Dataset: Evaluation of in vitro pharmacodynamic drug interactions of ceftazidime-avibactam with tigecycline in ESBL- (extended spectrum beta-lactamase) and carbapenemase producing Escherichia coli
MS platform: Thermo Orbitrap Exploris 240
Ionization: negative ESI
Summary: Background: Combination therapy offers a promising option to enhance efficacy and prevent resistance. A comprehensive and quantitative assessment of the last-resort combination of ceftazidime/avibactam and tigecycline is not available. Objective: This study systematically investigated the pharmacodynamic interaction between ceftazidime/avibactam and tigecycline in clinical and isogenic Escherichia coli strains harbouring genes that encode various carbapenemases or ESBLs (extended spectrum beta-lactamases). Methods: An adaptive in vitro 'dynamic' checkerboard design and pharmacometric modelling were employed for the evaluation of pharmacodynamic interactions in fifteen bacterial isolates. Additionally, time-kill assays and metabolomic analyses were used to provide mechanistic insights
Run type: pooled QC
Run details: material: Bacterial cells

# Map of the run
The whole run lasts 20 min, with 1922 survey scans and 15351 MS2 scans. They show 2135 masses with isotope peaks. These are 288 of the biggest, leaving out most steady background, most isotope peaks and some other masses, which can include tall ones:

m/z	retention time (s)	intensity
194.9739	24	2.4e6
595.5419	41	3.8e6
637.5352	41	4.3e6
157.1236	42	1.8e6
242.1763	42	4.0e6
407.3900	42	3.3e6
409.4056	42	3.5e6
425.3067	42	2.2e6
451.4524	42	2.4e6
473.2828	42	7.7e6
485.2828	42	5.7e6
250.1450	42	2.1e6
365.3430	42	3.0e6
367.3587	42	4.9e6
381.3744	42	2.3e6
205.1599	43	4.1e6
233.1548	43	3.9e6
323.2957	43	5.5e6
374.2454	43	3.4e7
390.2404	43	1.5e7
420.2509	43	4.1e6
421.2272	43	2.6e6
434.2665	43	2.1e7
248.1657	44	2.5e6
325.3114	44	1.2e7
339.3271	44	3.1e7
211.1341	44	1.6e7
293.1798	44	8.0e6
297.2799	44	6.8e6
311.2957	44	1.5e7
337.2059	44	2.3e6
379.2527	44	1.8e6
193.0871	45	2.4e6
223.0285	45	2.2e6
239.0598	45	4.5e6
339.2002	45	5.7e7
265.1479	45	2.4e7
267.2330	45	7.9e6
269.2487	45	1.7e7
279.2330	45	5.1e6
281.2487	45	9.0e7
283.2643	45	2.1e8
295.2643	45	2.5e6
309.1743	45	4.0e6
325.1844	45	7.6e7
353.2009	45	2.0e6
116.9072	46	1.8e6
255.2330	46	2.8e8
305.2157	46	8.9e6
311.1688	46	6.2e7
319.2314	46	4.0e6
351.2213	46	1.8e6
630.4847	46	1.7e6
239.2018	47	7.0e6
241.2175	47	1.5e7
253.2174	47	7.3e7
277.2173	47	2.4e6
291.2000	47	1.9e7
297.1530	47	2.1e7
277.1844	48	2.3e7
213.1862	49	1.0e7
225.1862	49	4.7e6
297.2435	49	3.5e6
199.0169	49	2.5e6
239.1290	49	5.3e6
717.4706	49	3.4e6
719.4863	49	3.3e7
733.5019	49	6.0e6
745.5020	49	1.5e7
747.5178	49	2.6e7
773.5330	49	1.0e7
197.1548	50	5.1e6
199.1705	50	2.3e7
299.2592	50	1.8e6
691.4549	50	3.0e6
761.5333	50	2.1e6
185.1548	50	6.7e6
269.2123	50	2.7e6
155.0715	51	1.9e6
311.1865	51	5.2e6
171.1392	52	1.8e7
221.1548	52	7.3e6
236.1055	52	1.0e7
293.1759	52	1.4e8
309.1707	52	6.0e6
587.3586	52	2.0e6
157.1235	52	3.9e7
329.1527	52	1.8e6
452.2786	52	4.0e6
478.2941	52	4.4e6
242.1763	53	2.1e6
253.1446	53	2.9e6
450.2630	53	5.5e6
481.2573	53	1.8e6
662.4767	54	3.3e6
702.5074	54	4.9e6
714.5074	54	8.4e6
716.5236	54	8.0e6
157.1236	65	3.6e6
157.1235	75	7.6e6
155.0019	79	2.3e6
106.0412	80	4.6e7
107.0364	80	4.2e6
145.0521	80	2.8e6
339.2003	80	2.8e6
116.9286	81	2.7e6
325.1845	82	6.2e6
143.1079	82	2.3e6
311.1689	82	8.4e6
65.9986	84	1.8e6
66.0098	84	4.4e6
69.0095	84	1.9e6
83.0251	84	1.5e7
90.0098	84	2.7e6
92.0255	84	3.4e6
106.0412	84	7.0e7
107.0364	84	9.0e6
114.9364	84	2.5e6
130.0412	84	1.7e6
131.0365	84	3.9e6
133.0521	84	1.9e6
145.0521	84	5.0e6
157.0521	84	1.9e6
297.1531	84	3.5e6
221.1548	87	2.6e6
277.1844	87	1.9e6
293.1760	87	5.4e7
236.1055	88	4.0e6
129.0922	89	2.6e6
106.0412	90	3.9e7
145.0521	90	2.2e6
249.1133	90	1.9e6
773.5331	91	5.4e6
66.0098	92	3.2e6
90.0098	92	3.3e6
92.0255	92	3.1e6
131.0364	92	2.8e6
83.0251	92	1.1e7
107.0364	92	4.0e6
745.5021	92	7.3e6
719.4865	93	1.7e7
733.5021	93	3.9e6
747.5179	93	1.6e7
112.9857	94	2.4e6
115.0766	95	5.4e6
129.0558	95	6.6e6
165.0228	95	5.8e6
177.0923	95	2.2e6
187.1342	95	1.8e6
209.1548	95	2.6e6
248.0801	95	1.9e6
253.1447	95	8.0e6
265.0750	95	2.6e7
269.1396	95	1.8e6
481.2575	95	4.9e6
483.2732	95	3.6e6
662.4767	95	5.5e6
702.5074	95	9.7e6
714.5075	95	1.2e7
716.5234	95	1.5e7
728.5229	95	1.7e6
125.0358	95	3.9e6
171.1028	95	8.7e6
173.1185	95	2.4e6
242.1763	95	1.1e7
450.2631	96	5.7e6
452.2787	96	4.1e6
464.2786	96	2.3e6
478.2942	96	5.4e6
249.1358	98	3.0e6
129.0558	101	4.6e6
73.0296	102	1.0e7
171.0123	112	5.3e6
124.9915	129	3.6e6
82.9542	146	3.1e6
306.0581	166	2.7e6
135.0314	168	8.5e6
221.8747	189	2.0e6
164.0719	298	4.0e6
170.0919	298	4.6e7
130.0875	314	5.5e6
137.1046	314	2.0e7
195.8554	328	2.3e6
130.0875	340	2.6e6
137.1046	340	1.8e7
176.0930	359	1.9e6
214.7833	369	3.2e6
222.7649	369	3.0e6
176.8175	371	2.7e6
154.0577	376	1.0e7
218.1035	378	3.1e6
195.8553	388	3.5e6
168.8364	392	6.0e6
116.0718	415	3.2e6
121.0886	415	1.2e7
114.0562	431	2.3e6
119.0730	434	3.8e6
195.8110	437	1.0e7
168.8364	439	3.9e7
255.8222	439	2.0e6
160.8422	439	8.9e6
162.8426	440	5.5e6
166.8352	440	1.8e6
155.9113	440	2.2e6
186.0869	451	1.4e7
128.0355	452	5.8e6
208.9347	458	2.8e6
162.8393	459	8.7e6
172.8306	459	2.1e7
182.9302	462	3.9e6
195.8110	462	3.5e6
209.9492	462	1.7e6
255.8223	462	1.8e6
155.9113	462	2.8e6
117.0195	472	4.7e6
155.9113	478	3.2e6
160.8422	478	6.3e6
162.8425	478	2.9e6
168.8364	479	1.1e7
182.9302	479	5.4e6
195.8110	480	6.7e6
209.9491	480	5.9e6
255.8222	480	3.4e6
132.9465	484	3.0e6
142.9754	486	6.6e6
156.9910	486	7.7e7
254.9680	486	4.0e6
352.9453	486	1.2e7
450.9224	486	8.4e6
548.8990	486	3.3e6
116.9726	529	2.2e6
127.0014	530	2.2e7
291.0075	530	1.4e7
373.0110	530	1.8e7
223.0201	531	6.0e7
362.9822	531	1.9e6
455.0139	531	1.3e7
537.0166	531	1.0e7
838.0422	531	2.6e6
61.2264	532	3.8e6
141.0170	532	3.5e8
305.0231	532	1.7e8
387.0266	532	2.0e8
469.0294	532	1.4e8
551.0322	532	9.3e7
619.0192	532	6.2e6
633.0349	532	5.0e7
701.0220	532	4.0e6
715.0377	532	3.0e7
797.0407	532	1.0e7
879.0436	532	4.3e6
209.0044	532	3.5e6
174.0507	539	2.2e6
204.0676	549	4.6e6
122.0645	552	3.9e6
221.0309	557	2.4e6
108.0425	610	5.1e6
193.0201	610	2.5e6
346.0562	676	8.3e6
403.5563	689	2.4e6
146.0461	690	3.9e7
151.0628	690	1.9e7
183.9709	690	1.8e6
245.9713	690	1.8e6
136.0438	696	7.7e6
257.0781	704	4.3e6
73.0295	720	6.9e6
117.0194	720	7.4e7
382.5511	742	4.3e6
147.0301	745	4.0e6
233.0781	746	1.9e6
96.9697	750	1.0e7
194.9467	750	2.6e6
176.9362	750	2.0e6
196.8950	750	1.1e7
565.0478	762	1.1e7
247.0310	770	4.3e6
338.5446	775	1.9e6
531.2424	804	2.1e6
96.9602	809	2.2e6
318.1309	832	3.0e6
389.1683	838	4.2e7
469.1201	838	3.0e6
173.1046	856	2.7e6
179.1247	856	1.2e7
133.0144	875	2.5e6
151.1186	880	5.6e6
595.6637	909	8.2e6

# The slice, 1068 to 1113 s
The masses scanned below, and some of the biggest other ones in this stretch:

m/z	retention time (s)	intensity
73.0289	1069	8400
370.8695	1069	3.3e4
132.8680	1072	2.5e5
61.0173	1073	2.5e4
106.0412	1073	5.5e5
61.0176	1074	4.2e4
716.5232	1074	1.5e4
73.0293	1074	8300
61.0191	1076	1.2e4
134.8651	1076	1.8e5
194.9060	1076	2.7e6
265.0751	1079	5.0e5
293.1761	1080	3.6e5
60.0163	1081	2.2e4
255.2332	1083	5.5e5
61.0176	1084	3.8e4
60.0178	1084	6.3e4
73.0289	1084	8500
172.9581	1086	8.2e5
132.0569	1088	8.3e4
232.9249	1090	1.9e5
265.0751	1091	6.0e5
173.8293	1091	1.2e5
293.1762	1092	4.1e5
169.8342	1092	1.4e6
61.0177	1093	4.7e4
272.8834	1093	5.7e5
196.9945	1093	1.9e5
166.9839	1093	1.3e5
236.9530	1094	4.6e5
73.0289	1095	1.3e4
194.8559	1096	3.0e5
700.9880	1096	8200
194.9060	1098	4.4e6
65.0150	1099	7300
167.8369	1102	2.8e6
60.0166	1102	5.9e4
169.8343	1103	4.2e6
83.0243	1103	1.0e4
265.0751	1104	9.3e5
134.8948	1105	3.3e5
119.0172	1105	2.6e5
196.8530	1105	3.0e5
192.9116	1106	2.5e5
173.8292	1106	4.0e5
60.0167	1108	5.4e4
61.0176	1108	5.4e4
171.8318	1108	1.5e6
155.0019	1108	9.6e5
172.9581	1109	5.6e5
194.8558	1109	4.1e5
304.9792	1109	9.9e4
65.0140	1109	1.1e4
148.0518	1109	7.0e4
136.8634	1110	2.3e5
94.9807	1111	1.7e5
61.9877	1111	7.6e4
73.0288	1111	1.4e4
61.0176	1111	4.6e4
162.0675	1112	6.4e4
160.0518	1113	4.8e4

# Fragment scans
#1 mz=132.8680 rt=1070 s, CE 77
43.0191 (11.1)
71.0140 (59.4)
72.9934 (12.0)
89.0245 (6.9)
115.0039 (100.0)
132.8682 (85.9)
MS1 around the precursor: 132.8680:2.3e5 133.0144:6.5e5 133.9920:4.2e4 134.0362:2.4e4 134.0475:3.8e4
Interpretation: Unknown. The spectrum may be mixed.

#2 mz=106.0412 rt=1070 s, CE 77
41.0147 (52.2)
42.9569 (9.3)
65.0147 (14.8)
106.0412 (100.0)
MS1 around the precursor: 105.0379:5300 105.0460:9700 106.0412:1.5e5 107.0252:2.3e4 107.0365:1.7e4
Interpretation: C5H4N3-; most likely C5H5N3 as [M-H]-. No structure assigned.
Annotated peaks: 106.0412 C5H4N3- precursor; 65.0147 C3HN2-

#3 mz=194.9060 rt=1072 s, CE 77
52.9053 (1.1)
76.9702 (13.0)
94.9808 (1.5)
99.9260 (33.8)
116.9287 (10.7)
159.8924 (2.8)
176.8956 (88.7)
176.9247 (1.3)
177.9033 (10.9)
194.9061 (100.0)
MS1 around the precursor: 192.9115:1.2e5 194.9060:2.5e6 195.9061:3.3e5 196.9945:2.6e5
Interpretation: Reads as inorganic or metal-containing ion.

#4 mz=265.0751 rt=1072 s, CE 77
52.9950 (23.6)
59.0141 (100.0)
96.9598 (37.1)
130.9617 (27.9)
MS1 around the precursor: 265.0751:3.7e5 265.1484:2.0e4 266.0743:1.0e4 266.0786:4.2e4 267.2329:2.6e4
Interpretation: Best ion formula, uncertain: C10H17O6S-.
Annotated peaks: 96.9598 HO4S-; 59.0141 C2H3O2-

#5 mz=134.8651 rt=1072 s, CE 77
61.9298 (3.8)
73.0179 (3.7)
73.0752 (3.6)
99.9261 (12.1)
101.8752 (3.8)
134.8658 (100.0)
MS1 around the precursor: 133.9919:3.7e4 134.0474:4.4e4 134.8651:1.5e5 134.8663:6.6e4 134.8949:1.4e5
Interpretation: Reads as inorganic or metal-containing ion. The spectrum may be mixed.

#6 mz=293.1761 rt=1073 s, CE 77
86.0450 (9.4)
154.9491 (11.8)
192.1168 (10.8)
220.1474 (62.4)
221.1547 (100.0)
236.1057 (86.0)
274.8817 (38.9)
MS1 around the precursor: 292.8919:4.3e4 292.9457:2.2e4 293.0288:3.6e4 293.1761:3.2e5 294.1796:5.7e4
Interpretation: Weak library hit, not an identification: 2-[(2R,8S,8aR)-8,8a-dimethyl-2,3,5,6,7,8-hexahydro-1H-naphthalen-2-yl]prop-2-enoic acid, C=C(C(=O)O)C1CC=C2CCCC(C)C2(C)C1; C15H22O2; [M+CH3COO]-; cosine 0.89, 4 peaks. Candidate ion formulas, none certain: C17H25O4- 0.83.

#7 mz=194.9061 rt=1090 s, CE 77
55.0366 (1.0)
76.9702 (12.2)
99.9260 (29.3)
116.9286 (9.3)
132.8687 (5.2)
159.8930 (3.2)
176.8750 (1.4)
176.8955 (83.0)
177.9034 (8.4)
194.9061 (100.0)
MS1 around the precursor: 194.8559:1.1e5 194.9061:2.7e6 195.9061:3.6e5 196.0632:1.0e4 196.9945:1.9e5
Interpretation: Reads as inorganic or metal-containing ion.

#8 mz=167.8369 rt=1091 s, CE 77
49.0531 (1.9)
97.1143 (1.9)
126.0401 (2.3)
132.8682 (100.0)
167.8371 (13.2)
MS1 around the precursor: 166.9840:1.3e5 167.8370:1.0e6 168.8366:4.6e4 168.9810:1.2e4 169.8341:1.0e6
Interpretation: Reads as inorganic or metal-containing ion.

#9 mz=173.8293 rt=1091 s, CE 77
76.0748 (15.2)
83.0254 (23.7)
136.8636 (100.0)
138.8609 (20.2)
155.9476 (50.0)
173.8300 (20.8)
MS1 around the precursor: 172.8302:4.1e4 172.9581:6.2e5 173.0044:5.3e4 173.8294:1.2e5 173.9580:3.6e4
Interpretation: Reads as inorganic or metal-containing ion.

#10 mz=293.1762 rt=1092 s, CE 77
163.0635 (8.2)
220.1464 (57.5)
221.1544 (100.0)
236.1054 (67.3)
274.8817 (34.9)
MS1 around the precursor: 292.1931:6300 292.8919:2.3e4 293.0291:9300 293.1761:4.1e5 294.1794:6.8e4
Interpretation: Candidate ion formulas, none certain: C17H25O4- 0.88.

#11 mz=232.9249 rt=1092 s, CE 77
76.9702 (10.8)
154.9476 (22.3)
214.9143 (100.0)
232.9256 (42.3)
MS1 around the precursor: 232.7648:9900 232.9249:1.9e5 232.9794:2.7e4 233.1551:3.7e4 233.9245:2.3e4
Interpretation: Reads as inorganic or metal-containing ion.

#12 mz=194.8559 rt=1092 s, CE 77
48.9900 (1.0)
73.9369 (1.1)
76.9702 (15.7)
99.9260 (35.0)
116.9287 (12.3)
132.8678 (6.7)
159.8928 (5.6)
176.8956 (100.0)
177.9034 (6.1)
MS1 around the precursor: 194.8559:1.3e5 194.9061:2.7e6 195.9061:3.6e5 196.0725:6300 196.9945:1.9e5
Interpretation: Reads as inorganic or metal-containing ion. The spectrum may be mixed.

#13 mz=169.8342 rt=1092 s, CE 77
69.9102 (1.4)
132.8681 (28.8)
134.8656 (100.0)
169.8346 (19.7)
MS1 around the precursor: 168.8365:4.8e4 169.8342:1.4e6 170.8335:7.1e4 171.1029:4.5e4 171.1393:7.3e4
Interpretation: Reads as inorganic or metal-containing ion. This scan alone may not settle the call.

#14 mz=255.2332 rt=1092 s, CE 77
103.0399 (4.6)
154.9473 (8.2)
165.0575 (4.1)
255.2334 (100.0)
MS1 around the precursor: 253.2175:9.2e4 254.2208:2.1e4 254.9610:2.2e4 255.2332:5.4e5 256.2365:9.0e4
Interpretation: Ion formula C16H31O2-; adduct and structure open.

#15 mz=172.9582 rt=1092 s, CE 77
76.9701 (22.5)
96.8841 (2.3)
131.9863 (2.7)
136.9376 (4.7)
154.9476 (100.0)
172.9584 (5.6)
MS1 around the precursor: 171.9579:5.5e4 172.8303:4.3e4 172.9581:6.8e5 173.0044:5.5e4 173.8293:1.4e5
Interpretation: Best ion formula, uncertain: C2H5O5S2-. This scan alone may not settle the call.
Annotated peaks: 172.9584 C2H5O5S2- precursor; 154.9476 C2H3O4S2-; 136.9376 C2HO3S2-; 76.9701 CHO2S-

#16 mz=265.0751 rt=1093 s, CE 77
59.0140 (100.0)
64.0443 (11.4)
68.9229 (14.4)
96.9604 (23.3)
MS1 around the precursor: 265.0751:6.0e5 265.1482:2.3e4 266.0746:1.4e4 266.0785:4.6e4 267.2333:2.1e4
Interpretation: Best ion formula, uncertain: C10H17O6S-.
Annotated peaks: 96.9604 HO4S-; 59.0140 C2H3O2-

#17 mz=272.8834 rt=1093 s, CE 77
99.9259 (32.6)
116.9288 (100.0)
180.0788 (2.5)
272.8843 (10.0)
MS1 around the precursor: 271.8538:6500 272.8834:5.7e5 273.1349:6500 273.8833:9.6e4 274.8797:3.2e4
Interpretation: Reads as inorganic or metal-containing ion. This scan alone may not settle the call.

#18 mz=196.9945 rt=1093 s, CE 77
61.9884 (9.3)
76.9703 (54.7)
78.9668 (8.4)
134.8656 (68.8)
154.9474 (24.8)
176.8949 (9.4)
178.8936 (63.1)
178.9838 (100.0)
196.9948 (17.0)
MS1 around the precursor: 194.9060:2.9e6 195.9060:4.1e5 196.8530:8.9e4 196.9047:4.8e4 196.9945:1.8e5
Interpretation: Reads as inorganic or metal-containing ion. The spectrum may be mixed.

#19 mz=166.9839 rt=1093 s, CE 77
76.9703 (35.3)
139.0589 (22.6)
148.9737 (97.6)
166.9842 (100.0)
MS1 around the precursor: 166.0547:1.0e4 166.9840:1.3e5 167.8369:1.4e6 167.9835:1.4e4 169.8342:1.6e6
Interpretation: Best ion formula, uncertain: C4H7O3S2-. This scan alone may not settle the call.
Candidates for C4H8O3S2 [M-H]-, with the chance of each: 5% 2,3-bis(sulfanyl)oxolane-2,4-diol, OC1COC(O)(S)C1S; 4% CSS(=O)(=O)C=CCO (in silico); 3% 2-hydroxy-2-(2-sulfanylethylsulfanyl)acetic acid, O=C(O)C(O)SCCS; 88% none of these
Annotated peaks: 166.9842 C4H7O3S2- precursor; 148.9737 C4H5O2S2-; 76.9703 CHO2S-

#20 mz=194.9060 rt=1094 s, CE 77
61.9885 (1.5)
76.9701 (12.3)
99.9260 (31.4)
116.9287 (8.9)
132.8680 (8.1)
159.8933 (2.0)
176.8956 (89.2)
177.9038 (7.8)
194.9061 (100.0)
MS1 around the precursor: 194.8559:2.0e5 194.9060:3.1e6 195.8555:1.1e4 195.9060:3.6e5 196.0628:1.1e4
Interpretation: Reads as inorganic or metal-containing ion.

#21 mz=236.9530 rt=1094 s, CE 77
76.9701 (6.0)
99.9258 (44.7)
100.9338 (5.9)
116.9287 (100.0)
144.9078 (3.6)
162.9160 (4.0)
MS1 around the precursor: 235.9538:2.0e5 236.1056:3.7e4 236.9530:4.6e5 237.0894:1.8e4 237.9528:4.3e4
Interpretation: Reads as inorganic or metal-containing ion. This scan alone may not settle the call.

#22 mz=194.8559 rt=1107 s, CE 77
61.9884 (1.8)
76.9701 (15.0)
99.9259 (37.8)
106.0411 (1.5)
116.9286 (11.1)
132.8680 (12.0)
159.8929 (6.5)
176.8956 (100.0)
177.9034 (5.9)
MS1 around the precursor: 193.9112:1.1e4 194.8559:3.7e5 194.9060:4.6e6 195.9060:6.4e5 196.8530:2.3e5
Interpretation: Reads as inorganic or metal-containing ion. The spectrum may be mixed.

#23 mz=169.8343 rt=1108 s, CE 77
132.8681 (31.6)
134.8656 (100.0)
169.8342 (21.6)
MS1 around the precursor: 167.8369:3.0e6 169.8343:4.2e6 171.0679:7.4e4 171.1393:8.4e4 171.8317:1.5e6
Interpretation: Reads as inorganic or metal-containing ion. This scan alone may not settle the call.

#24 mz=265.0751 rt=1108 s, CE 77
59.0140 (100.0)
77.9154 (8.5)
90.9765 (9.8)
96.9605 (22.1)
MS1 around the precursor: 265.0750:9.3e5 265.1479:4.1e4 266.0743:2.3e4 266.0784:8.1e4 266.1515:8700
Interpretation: Best ion formula, uncertain: C10H17O6S-.
Annotated peaks: 96.9605 HO4S-; 59.0140 C2H3O2-

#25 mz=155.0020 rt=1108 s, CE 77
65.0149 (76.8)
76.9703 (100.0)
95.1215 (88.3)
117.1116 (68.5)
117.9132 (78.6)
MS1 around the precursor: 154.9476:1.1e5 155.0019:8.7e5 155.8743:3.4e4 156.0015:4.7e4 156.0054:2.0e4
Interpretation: Best ion formula, uncertain: C3H7O5S-.

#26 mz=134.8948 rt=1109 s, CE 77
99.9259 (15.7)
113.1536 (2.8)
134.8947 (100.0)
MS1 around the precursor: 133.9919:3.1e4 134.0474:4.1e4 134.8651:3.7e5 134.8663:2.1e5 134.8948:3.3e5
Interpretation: Reads as inorganic or metal-containing ion. This scan alone may not settle the call. The spectrum may be mixed.

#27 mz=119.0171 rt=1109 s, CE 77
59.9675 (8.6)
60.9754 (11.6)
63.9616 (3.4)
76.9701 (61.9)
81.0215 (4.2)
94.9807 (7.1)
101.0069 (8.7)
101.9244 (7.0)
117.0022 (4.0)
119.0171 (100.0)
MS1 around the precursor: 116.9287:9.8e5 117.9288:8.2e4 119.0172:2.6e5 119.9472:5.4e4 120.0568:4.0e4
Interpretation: Best ion formula, uncertain: C4H7O2S-.
Annotated peaks: 119.0171 C4H7O2S- precursor; 101.0069 C4H5OS-; 76.9701 CHO2S-; 60.9754 CHOS-

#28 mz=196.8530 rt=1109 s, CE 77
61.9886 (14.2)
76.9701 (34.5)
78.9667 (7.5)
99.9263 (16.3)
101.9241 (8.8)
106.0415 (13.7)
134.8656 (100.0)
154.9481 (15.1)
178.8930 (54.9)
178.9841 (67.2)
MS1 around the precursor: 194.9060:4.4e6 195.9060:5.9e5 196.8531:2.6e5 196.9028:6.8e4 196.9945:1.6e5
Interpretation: Reads as inorganic or metal-containing ion. The spectrum may be mixed.

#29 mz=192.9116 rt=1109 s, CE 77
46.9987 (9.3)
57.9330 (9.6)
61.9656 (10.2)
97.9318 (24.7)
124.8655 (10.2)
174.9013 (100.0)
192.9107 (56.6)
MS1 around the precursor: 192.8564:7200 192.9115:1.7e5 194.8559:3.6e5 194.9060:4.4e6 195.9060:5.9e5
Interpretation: Reads as inorganic or metal-containing ion.

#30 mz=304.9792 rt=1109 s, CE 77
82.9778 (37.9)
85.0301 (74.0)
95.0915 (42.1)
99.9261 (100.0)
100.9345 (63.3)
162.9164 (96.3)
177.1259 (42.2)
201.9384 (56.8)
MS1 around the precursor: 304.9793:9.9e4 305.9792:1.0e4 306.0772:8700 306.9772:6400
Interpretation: Reads as inorganic or metal-containing ion.

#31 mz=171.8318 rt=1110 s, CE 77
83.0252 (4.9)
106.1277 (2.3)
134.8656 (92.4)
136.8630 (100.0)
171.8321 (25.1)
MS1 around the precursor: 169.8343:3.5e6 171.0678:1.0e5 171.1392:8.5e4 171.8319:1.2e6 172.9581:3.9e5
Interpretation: Reads as inorganic or metal-containing ion. This scan alone may not settle the call.

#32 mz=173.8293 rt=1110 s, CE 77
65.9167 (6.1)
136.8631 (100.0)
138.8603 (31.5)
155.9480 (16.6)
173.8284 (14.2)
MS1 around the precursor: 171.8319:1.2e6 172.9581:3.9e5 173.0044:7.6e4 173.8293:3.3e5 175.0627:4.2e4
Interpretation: Reads as inorganic or metal-containing ion.

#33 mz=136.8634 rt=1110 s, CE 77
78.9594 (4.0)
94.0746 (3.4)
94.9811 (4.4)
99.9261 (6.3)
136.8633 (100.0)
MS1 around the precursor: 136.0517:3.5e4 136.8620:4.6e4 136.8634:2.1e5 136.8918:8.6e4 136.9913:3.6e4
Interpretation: Reads as inorganic or metal-containing ion. This scan alone may not settle the call. The spectrum may be mixed.

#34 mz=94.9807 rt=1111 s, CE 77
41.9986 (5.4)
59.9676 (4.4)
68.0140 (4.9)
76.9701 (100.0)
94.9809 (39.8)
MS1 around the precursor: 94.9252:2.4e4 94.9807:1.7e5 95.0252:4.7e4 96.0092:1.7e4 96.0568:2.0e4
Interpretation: Ion formula CH3O3S-; adduct and structure open. This scan alone may not settle the call.
Candidates for CH4O3S [M-H]-, with the chance of each: 23% Methanesulfonic acid, CS(=O)(=O)O; 3% C=S(=O)(O)O; 74% none of these
Annotated peaks: 94.9809 CH3O3S- precursor; 76.9701 CHO2S-

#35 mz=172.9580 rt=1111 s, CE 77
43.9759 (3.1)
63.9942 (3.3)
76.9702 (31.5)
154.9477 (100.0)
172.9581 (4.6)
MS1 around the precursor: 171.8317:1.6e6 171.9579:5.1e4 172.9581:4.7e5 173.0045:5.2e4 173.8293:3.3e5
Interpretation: Reads as inorganic or metal-containing ion.

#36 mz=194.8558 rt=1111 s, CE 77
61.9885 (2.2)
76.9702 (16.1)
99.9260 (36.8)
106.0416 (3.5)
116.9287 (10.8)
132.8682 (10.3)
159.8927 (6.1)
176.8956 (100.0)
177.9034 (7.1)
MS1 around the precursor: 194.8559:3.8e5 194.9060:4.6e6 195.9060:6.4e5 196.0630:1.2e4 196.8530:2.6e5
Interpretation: Reads as inorganic or metal-containing ion. The spectrum may be mixed.

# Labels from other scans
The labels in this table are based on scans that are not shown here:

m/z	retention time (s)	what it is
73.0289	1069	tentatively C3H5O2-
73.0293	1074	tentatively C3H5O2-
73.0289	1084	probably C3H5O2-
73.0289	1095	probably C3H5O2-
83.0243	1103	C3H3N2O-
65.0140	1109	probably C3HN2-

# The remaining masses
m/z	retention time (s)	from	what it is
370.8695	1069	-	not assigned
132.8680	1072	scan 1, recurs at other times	not assigned (perhaps background, or a peak's tail)
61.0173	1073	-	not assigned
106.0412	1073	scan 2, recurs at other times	probably C5H5N3 [M-H]- (perhaps background, or a peak's tail)
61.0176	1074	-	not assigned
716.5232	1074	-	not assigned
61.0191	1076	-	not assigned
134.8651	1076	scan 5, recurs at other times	probably an inorganic or metal-containing ion (perhaps background, or a peak's tail)
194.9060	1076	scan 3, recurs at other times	probably an inorganic or metal-containing ion (perhaps background, or a peak's tail)
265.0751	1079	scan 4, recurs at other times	tentatively C10H17O6S- (perhaps background, or a peak's tail)
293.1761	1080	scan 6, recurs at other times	not assigned (perhaps background, or a peak's tail)
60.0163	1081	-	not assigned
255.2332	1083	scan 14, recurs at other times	probably C16H31O2- (perhaps background, or a peak's tail)
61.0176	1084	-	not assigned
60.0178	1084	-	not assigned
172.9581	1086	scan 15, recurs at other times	tentatively C2H5O5S2- (perhaps background, or a peak's tail)
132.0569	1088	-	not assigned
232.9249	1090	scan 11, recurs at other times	probably an inorganic or metal-containing ion (perhaps background, or a peak's tail)
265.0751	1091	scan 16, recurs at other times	tentatively C10H17O6S- (perhaps background, or a peak's tail)
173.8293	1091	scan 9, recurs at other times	probably an inorganic or metal-containing ion (perhaps background, or a peak's tail)
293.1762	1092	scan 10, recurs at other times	not assigned (perhaps background, or a peak's tail)
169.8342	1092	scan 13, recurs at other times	probably an inorganic or metal-containing ion (perhaps background, or a peak's tail)
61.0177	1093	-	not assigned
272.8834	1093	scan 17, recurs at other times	probably an inorganic or metal-containing ion (perhaps background, or a peak's tail)
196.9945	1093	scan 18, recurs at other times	probably an inorganic or metal-containing ion (perhaps background, or a peak's tail)
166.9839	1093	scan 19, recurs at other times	tentatively C4H7O3S2- (perhaps background, or a peak's tail)
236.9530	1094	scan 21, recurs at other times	probably an inorganic or metal-containing ion (perhaps background, or a peak's tail)
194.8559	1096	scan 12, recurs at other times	probably an inorganic or metal-containing ion (perhaps background, or a peak's tail)
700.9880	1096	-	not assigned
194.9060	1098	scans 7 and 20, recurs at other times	probably an inorganic or metal-containing ion (perhaps background, or a peak's tail)
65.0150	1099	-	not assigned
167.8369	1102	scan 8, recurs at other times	probably an inorganic or metal-containing ion (perhaps background, or a peak's tail)
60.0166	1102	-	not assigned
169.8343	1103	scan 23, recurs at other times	probably an inorganic or metal-containing ion (perhaps background, or a peak's tail)
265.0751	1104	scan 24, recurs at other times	tentatively C10H17O6S- (perhaps background, or a peak's tail)
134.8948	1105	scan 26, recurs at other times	probably an inorganic or metal-containing ion (perhaps background, or a peak's tail)
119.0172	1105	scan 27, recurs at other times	tentatively C4H7O2S- (perhaps background, or a peak's tail)
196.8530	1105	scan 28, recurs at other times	probably an inorganic or metal-containing ion (perhaps background, or a peak's tail)
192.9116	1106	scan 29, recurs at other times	probably an inorganic or metal-containing ion (perhaps background, or a peak's tail)
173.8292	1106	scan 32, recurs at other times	probably an inorganic or metal-containing ion (perhaps background, or a peak's tail)
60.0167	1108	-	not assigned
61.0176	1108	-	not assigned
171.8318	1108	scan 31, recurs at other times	probably an inorganic or metal-containing ion (perhaps background, or a peak's tail)
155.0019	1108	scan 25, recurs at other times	tentatively C3H7O5S- (perhaps background, or a peak's tail)
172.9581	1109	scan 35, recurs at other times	probably an inorganic or metal-containing ion (perhaps background, or a peak's tail)
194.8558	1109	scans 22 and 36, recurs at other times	probably an inorganic or metal-containing ion (perhaps background, or a peak's tail)
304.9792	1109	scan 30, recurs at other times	probably an inorganic or metal-containing ion (perhaps background, or a peak's tail)
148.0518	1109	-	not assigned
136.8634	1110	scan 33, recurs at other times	probably an inorganic or metal-containing ion (perhaps background, or a peak's tail)
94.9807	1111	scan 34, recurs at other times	probably CH3O3S- (perhaps background, or a peak's tail)
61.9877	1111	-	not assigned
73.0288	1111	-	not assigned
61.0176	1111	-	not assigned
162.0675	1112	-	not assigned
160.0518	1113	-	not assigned